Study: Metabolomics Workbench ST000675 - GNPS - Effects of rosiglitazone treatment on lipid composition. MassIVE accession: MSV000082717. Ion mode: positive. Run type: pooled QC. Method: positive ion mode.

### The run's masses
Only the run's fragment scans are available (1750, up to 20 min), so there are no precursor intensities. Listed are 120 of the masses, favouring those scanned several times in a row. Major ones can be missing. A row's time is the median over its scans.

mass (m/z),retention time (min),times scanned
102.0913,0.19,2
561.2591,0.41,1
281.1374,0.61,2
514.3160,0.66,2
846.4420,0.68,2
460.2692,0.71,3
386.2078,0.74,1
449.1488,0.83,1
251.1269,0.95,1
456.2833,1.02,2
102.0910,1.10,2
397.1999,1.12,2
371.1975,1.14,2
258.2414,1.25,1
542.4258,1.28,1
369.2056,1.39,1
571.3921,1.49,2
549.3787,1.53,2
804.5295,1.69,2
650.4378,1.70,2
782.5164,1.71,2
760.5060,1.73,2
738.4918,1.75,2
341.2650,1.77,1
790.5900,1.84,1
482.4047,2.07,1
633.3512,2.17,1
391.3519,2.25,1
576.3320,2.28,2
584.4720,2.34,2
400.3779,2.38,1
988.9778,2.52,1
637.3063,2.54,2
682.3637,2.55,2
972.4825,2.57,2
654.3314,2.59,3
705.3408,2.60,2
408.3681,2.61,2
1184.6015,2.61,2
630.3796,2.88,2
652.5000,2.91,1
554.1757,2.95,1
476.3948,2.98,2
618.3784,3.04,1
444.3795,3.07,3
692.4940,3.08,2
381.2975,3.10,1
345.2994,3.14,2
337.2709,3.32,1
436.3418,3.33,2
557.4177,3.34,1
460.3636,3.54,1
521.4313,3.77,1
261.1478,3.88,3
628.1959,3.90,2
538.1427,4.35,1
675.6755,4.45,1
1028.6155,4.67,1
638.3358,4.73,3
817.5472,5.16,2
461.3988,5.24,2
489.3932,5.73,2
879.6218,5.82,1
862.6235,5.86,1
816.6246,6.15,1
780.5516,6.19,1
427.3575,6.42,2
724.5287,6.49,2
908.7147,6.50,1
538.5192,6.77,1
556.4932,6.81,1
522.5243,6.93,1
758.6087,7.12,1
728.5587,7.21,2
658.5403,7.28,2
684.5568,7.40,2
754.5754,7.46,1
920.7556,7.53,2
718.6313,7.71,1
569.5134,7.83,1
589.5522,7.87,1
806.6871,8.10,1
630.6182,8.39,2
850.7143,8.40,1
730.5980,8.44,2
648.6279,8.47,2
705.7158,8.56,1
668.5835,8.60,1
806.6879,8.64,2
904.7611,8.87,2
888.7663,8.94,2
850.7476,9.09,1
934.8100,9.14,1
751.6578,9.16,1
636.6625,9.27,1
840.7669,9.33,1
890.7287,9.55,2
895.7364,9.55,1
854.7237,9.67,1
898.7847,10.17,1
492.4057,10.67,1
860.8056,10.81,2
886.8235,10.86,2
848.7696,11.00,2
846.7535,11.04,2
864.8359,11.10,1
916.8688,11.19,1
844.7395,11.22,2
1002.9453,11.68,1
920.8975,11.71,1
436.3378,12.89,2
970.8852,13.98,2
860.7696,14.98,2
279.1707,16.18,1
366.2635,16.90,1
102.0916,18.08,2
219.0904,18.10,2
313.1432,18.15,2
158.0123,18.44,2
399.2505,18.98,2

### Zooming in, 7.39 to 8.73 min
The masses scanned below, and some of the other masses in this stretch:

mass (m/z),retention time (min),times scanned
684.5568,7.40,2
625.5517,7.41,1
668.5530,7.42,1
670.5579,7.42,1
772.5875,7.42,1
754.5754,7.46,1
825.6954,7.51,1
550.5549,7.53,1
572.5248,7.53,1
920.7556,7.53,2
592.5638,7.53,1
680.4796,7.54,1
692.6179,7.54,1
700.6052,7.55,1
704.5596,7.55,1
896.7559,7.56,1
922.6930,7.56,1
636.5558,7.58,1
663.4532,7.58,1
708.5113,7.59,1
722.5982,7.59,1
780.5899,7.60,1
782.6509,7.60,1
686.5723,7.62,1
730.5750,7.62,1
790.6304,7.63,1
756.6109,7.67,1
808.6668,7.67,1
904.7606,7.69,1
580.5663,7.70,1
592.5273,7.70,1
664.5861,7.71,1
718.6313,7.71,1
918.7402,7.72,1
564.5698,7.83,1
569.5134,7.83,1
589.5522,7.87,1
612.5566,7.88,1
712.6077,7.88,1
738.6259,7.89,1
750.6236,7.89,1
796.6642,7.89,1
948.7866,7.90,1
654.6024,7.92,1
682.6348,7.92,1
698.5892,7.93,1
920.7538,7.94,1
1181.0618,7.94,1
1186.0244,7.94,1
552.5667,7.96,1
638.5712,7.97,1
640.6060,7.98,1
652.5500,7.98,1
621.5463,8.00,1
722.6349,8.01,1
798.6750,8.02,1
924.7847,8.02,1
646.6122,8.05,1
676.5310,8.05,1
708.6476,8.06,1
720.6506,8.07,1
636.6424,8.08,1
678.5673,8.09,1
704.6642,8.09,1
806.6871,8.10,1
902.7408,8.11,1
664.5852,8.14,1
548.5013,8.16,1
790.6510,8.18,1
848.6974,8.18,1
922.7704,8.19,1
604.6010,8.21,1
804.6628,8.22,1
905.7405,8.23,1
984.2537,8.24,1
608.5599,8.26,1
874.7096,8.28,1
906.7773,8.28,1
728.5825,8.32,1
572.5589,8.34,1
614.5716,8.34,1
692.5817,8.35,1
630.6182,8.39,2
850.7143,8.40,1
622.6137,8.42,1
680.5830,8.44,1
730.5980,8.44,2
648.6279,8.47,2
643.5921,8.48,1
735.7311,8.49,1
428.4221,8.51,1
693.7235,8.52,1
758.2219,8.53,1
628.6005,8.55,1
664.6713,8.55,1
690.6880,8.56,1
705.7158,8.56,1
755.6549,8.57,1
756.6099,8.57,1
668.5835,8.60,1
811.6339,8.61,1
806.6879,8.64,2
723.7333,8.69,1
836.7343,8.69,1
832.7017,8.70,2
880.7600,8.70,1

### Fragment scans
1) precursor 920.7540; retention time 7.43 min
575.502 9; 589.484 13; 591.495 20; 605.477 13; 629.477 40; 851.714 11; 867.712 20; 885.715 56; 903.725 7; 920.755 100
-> Tentative composition C55H102NO9+.
Fragment ions: 575.502 C37H67O4+; 589.484 C37H65O5+; 605.477 C37H65O6+; 867.712 C55H95O7+; 885.715 C55H97O8+; 903.725 C55H99O9+; 920.755 precursor

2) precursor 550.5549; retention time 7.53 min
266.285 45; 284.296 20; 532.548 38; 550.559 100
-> Ion formula C36H72NO2+; adduct and structure open.
Fragment ions: 266.285 C18H36N+; 284.296 C18H38NO+; 532.548 C36H70NO+; 550.559 precursor

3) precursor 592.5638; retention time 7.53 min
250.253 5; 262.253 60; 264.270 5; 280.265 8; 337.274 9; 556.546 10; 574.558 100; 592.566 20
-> Tentatively the lipid Cer 38:2;O2 (C38H73NO3, [M+H]+).
Fragment ions: 250.253 C17H32N+; 262.253 C18H32N+; 264.270 C18H34N+; 280.265 C18H34NO+; 337.274 C21H37O3+; 556.546 C38H70NO+; 574.558 C38H72NO2+; 592.566 precursor

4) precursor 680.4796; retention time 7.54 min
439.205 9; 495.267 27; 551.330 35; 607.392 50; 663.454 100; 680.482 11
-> [M+NH4]+ of C42H63O4P; best candidate, uncertain: Tris(2,4-di-tert-butylphenyl)phosphate, CC(C)(C)c1ccc(OP(=O)(Oc2ccc(C(C)(C)C)cc2C(C)(C)C)Oc2ccc(C(C)(C)C)cc2C(C)(C)C)c(C(C)(C)C)c1.
Fragment ions: 439.205 C26H32O4P+; 495.267 C30H40O4P+; 551.330 C34H48O4P+; 607.392 C38H56O4P+; 663.454 C42H64O4P+; 680.482 precursor
Chance of each structure for C42H63O4P [M+NH4]+: 0.65 Tris(2,4-di-tert-butylphenyl)phosphate, CC(C)(C)c1ccc(OP(=O)(Oc2ccc(C(C)(C)C)cc2C(C)(C)C)Oc2ccc(C(C)(C)C)cc2C(C)(C)C)c(C(C)(C)C)c1; 0.04 tris(3,5-ditert-butylphenyl) phosphate, CC(C)(C)c1cc(OP(=O)(Oc2cc(C(C)(C)C)cc(C(C)(C)C)c2)Oc2cc(C(C)(C)C)cc(C(C)(C)C)c2)cc(C(C)(C)C)c1; 0.31 not listed

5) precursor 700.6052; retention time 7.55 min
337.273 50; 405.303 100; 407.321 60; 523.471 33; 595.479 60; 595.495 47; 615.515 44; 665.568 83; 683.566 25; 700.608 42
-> Precursor loses H2O + NH3 to 665.568.

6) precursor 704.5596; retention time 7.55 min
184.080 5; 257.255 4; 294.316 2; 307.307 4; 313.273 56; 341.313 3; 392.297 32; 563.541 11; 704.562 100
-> Ion formula C39H79NO7P+; adduct and structure open.
Fragment ions: 294.316 C20H40N+; 313.273 C19H37O3+; 563.541 C37H71O3+; 704.562 precursor

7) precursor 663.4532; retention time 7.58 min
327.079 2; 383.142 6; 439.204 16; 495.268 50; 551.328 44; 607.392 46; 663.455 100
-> Comes out with scan 4, and the two masses fit one molecule, C42H63O4P, as [M+NH4]+ there and [M+H]+ here. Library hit: Tris(2,4-di-tert-butylphenyl)phosphate; C42H63O4P; [M+H]+; CC(C)(C)c1ccc(OP(=O)(Oc2ccc(C(C)(C)C)cc2C(C)(C)C)Oc2ccc(C(C)(C)C)cc2C(C)(C)C)c(C(C)(C)C)c1.
Fragment ions: 383.142 C22H24O4P+; 439.204 C26H32O4P+; 495.268 C30H40O4P+; 551.328 C34H48O4P+; 607.392 C38H56O4P+; 663.455 precursor

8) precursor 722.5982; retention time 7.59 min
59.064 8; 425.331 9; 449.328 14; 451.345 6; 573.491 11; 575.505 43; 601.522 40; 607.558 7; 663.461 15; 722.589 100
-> Tentative composition C43H80NO7+.
Fragment ions: 449.328 C27H45O5+; 451.345 C27H47O5+; 575.505 C37H67O4+; 601.522 C39H69O4+; 722.589 precursor

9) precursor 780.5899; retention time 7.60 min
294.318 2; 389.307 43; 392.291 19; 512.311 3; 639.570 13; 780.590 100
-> Tentatively the lipid PE O-40:5 (C45H82NO7P, [M+H]+).
Fragment ions: 294.318 C20H40N+; 389.307 C25H41O3+; 392.291 C20H43NO4P+; 639.570 C43H75O3+; 780.590 precursor

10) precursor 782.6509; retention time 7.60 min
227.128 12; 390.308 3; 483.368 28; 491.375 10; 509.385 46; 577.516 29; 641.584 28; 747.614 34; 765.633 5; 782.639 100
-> Tentative composition C46H88NO8+.
Fragment ions: 227.128 C12H19O4+; 483.368 C28H51O6+; 509.385 C30H53O6+; 747.614 C46H83O7+

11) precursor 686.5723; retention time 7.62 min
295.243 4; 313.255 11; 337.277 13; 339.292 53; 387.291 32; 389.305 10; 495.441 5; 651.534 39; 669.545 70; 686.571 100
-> Lipid: DG 18:1_22:5 (C43H72O5, [M+NH4]+). Chain lengths come from the fragments; sn-positions and double-bond positions are open.
Fragment ions: 295.243 C22H31+; 313.255 C22H33O+; 337.277 C24H35N+•; 339.292 C21H39O3+; 387.291 C25H39O3+; 389.305 C25H41O3+; 495.441 C31H59O4+; 651.534 C43H71O4+; 669.545 C43H73O5+; 686.571 precursor

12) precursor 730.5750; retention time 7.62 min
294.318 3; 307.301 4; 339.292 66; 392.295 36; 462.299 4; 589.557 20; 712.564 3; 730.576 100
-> Tentatively the lipid PE O-36:2 (C41H80NO7P, [M+H]+).
Fragment ions: 307.301 C21H39O+; 339.292 C21H39O3+; 462.299 C23H45NO6P+; 589.557 C39H73O3+; 712.564 C41H79NO6P+; 730.576 precursor

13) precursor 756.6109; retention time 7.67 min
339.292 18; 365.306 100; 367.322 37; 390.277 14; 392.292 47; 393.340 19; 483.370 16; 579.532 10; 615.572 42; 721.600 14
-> Tentative formulas, best first: C47H82NO6+ 0.40.

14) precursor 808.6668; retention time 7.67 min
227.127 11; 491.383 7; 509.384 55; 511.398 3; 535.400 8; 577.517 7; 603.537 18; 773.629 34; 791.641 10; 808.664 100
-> Tentative composition C48H90NO8+.
Fragment ions: 227.127 C12H19O4+; 509.384 C30H53O6+; 511.398 C30H55O6+; 535.400 C32H55O6+; 577.517 C37H69O4+; 603.537 C39H71O4+; 773.629 C48H85O7+; 791.641 C48H87O8+; 808.664 precursor

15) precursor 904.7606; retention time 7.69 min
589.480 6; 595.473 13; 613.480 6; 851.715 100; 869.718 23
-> Tentative composition C55H102NO8+.
Fragment ions: 851.715 C55H95O6+

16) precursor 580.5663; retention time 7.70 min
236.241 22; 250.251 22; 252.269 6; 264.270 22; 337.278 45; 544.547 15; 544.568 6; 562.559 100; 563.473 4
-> Likely formula C37H73NO3 ([M+H]+, ion C37H74NO3+). This scan alone may not settle the call.
Fragment ions: 252.269 C17H34N+; 264.270 C18H34N+; 544.547 C37H70NO+; 562.559 C37H72NO2+

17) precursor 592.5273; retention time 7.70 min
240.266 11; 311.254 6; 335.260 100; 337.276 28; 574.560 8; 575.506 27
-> Likely formula C37H66O4 ([M+NH4]+, ion C37H70NO4+).
Fragment ions: 335.260 C21H35O3+; 337.276 C21H37O3+; 575.506 C37H67O4+

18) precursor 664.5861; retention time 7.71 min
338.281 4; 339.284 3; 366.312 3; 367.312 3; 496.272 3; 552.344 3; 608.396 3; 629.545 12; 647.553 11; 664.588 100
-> Ion formula C41H78NO5+; adduct and structure open.

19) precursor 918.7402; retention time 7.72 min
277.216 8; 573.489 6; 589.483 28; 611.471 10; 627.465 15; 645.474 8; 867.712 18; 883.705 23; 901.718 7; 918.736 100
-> Tentative composition C55H100NO9+.
Fragment ions: 277.216 C18H29O2+; 573.489 C37H65O4+; 589.483 C37H65O5+; 645.474 C39H65O7+; 883.705 C55H95O8+; 901.718 C55H97O9+; 918.736 precursor

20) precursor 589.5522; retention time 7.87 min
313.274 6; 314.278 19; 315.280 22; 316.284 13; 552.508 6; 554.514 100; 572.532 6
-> Precursor loses H2O + NH3 to 554.514. Tentative formulas, best first: C34H73N2O5+ 0.18.

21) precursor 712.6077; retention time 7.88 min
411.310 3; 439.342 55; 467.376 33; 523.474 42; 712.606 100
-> Tentative composition C42H82NO7+.
Fragment ions: 411.310 C24H43O5+; 439.342 C26H47O5+; 467.376 C28H51O5+; 523.474 C33H63O4+; 712.606 precursor

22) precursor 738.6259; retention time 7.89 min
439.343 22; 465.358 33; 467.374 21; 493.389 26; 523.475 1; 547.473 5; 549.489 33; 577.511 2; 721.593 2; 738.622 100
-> Tentative composition C44H84NO7+.
Fragment ions: 439.343 C26H47O5+; 465.358 C28H49O5+; 467.374 C28H51O5+; 493.389 C30H53O5+; 523.475 C33H63O4+; 547.473 C35H63O4+; 549.489 C35H65O4+; 738.622 precursor

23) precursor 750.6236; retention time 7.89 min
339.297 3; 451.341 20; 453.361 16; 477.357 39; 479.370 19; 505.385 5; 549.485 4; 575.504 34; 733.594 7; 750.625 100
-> Tentative composition C45H84NO7+.
Fragment ions: 451.341 C27H47O5+; 453.361 C27H49O5+; 477.357 C29H49O5+; 575.504 C37H67O4+; 750.625 precursor

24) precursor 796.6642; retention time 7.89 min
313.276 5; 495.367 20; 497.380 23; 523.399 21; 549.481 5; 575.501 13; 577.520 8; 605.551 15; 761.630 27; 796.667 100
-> Tentative composition C47H90NO8+.
Fragment ions: 495.367 C29H51O6+; 523.399 C31H55O6+; 577.520 C37H69O4+; 605.551 C39H73O4+; 761.630 C47H85O7+; 796.667 precursor

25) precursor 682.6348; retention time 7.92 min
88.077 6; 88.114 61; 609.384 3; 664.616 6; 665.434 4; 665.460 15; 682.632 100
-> Ion formula C42H84NO5+; adduct and structure open.

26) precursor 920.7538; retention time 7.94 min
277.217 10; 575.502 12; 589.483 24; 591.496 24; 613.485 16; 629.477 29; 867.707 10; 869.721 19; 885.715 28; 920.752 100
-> Tentative composition C55H102NO9+.
Fragment ions: 277.217 C18H29O2+; 575.502 C37H67O4+; 589.483 C37H65O5+; 591.496 C37H67O5+; 867.707 C55H95O7+; 885.715 C55H97O8+; 920.752 precursor

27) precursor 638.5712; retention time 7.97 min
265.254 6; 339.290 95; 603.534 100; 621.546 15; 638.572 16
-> Lipid: DG 18:1_18:1 (C39H72O5, [M+NH4]+). Chain lengths come from the fragments; sn-positions and double-bond positions are open.
Fragment ions: 265.254 C18H33O+; 339.290 C21H39O3+; 603.534 C39H71O4+; 621.546 C39H73O5+; 638.572 precursor

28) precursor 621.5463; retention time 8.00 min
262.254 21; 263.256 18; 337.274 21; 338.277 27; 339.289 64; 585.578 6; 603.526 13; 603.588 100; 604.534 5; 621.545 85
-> Appears at about the same time as scan 27, and the two masses fit one molecule, C39H72O5, as [M+NH4]+ there and [M+H]+ here. So this ion is probably C39H73O5+.

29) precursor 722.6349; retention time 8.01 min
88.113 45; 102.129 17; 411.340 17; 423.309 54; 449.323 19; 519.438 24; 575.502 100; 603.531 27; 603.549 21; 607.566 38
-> Low-mass fragments fit 102.129 C6H16N+, 88.113 C5H14N+.

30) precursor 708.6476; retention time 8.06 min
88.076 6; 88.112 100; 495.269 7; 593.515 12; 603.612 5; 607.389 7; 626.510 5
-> Tentative formulas, best first: C44H86NO5+ 0.60. If C44H86NO5+: assigned product ions: 603.612 C41H79O2+, 593.515 C37H69O5+.

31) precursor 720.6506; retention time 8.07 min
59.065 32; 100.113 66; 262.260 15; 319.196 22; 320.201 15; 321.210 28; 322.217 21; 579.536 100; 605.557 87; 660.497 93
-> Likely CCCCCCCCC=CCCCCCCCC(=O)OCC(COCCN(CC)CC)OC(=O)CCCCCCCC=CCCCCCCCC or a close isomer (C45H85NO5, [M+H]+).
Fragment ions: 100.113 C6H14N+; 579.536 C37H71O4+; 605.557 C42H71NO+•

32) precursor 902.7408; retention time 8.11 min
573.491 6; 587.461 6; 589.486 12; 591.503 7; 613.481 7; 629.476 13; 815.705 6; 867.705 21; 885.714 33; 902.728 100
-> Tentative composition C55H100NO8+.
Fragment ions: 573.491 C37H65O4+; 589.486 C37H65O5+; 591.503 C37H67O5+; 613.481 C39H65O5+; 629.476 C39H65O6+; 815.705 C51H93NO6+•; 867.705 C55H95O7+

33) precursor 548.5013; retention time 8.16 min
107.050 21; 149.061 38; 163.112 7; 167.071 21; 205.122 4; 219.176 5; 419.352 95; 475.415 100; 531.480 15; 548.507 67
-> Likely Irganox 1076, CCCCCCCCCCCCCCCCCCOC(=O)CCc1cc(C(C)(C)C)c(O)c(C(C)(C)C)c1 or a close isomer (C35H62O3, [M+NH4]+). Likely class: Fatty Acyls.
Fragment ions: 149.061 C9H9O2+; 163.112 C11H15O+; 167.071 C9H11O3+; 205.122 C13H17O2+; 219.176 C15H23O+; 419.352 C27H47O3+; 475.415 C31H55O3+; 531.480 C35H63O3+; 548.507 precursor
Chance of each structure for C35H62O3 [M+NH4]+: 0.39 Irganox 1076, CCCCCCCCCCCCCCCCCCOC(=O)CCc1cc(C(C)(C)C)c(O)c(C(C)(C)C)c1; 0.03 octadecyl 3-(2,3-ditert-butyl-4-hydroxyphenyl)propanoate, CCCCCCCCCCCCCCCCCCOC(=O)CCc1ccc(O)c(C(C)(C)C)c1C(C)(C)C; 0.58 not listed

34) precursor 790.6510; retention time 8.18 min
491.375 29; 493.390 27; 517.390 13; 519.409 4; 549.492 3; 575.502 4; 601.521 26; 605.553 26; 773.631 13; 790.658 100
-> Tentative composition C48H88NO7+.
Fragment ions: 491.375 C30H51O5+; 493.390 C30H53O5+; 517.390 C32H53O5+; 549.492 C35H65O4+; 575.502 C37H67O4+; 601.521 C39H69O4+; 605.553 C39H73O4+; 773.631 C48H85O7+; 790.658 precursor

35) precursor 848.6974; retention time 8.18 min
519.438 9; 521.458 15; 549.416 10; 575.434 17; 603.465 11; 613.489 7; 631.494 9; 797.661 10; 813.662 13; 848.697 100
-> Tentative composition C51H94NO8+.
Fragment ions: 521.458 C33H61O4+; 549.416 C33H57O6+; 575.434 C35H59O6+; 603.465 C37H63O6+; 631.494 C39H67O6+; 813.662 C51H89O7+; 848.697 precursor

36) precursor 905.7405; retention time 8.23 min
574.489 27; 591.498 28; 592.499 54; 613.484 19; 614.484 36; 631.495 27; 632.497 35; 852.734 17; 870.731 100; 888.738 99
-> Tentative composition C55H101O9+. This ion alone may not settle the call.
Fragment ions: 591.498 C37H67O5+; 631.495 C39H67O6+; 870.731 C55H98O7+•; 888.738 C55H100O8+•

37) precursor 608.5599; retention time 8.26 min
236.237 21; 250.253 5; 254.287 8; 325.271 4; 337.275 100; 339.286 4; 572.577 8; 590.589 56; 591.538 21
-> Tentative composition C38H74NO4+. This ion alone may not settle the call.
Fragment ions: 236.237 C16H30N+; 250.253 C17H32N+; 337.275 C21H37O3+; 591.538 C38H71O4+

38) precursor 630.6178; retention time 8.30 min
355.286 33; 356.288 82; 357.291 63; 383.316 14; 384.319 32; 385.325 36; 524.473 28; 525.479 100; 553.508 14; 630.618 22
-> Tentative composition C42H80NO2+. Much of the strong signal is not assigned to this ion.

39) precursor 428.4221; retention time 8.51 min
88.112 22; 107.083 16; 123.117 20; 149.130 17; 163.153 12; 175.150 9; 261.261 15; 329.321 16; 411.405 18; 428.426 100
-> Tentative composition C30H54N+. This scan alone may not settle the call.

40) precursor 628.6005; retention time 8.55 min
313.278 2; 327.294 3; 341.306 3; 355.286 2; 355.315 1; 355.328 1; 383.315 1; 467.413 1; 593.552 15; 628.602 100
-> Ion formula C40H79NNaO2+; adduct and structure open. This ion alone may not settle the call.

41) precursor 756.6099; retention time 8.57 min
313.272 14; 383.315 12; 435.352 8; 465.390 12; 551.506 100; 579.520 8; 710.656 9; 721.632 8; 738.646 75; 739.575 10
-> Tentative composition C47H82NO6+.
Fragment ions: 383.315 C23H43O4+; 551.506 C35H67O4+

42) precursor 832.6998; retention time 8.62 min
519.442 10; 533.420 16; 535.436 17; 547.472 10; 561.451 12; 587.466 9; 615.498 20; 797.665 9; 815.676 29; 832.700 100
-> Tentative composition C51H94NO7+. This ion alone may not settle the call.
Fragment ions: 519.442 C33H59O4+; 533.420 C33H57O5+; 535.436 C33H59O5+; 547.472 C35H63O4+; 561.451 C35H61O5+; 587.466 C37H63O5+; 615.498 C39H67O5+; 797.665 C51H89O6+; 815.676 C51H91O7+; 832.700 precursor

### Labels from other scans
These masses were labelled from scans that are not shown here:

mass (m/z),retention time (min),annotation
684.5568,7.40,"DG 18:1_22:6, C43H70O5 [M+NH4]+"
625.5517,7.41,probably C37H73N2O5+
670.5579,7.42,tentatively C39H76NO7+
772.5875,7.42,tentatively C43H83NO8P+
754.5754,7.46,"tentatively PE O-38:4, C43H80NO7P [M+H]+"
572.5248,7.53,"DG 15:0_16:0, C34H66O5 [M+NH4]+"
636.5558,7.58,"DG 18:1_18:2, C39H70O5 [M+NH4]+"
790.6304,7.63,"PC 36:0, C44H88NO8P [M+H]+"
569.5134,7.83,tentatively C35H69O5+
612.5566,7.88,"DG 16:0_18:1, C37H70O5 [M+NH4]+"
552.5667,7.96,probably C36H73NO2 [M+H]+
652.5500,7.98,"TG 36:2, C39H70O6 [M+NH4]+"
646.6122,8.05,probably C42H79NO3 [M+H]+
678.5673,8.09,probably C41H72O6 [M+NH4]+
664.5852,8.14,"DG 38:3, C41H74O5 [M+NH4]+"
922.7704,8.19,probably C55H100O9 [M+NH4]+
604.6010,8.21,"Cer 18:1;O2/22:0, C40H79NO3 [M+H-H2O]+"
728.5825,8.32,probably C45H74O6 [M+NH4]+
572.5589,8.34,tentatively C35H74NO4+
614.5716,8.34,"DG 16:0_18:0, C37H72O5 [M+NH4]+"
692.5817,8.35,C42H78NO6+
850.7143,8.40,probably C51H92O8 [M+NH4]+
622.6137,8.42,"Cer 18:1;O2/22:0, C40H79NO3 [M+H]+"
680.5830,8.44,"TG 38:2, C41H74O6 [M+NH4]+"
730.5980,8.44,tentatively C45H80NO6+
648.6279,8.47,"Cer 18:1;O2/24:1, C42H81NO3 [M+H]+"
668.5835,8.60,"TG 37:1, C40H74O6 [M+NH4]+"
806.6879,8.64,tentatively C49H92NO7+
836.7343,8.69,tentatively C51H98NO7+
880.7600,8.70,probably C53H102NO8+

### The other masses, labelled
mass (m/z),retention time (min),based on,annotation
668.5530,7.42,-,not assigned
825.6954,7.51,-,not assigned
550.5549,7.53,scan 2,C36H72NO2+
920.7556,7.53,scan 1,tentatively C55H102NO9+
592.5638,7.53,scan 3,"tentatively Cer 38:2;O2, C38H73NO3 [M+H]+"
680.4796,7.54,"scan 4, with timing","probably [M+NH4]+ of the molecule that gives 663.4532 (putatively Tris(2,4-di-tert-butylphenyl)phosphate), usually a lab contaminant"
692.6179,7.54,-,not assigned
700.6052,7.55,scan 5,not assigned
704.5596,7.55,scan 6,C39H79NO7P+
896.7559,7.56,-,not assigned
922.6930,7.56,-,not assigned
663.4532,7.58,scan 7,"putatively Tris(2,4-di-tert-butylphenyl)phosphate, C42H63O4P [M+H]+, usually a lab contaminant"
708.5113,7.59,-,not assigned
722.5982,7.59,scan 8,tentatively C43H80NO7+
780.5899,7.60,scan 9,"tentatively PE O-40:5, C45H82NO7P [M+H]+"
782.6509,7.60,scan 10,tentatively C46H88NO8+
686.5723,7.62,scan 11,"DG 18:1_22:5, C43H72O5 [M+NH4]+"
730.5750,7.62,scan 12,"tentatively PE O-36:2, C41H80NO7P [M+H]+"
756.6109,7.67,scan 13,not assigned
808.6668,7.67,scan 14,tentatively C48H90NO8+
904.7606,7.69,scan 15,tentatively C55H102NO8+
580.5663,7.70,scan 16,probably C37H73NO3 [M+H]+
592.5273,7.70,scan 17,probably C37H66O4 [M+NH4]+
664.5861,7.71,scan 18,probably C41H78NO5+
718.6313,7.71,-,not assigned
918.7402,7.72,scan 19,tentatively C55H100NO9+
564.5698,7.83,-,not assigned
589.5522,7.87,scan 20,not assigned
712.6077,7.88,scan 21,tentatively C42H82NO7+
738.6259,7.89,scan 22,tentatively C44H84NO7+
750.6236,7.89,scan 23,tentatively C45H84NO7+
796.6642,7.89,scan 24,tentatively C47H90NO8+
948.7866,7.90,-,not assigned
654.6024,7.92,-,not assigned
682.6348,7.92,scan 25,probably C42H84NO5+
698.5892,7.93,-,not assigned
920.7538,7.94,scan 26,tentatively C55H102NO9+
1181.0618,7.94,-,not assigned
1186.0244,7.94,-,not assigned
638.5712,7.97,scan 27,"DG 18:1_18:1, C39H72O5 [M+NH4]+"
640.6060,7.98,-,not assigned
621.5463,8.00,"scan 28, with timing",probably [M+H]+ of the molecule that gives 638.5712 (DG 18:1_18:1)
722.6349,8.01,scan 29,not assigned
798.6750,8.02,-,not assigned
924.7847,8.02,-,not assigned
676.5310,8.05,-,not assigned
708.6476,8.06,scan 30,not assigned
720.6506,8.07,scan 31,"likely CCCCCCCCC=CCCCCCCCC(=O)OCC(COCCN(CC)CC)OC(=O)CCCCCCCC=CCCCCCCCC or an isomer, C45H85NO5 [M+H]+"
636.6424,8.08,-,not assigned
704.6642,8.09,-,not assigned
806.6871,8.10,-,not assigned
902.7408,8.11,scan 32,tentatively C55H100NO8+
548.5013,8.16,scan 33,"likely Irganox 1076 or an isomer, C35H62O3 [M+NH4]+, usually a lab contaminant"
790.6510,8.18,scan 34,tentatively C48H88NO7+
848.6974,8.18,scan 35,tentatively C51H94NO8+
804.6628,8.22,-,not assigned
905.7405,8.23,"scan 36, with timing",probably [M+H]+ of the molecule that gives 922.7704 (C55H100O9)
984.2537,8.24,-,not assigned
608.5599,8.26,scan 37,tentatively C38H74NO4+
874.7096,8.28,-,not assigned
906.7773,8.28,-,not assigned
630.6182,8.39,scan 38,tentatively C42H80NO2+ (the spectrum may be mixed)
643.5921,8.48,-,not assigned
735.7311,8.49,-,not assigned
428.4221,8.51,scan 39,tentatively C30H54N+
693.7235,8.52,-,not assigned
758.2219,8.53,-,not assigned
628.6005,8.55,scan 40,probably C40H79NNaO2+
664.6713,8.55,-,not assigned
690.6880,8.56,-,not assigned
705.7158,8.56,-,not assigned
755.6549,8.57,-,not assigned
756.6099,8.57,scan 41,tentatively C47H82NO6+
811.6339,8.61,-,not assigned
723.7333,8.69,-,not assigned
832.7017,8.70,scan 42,tentatively C51H94NO7+

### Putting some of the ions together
- At 7.58 min, 2 masses probably come from one molecule, putatively Tris(2,4-di-tert-butylphenyl)phosphate (C42H63O4P), usually a lab contaminant: 663.4532 [M+H]+ and 680.4796 [M+NH4]+.
- At 7.97 min, 2 masses probably come from one molecule, DG 18:1_18:1 (C39H72O5): 638.5712 [M+NH4]+ and 621.5463 [M+H]+.
- At 8.19 min, 2 masses probably come from one molecule, C55H100O9: 922.7704 [M+NH4]+ and 905.7405 [M+H]+.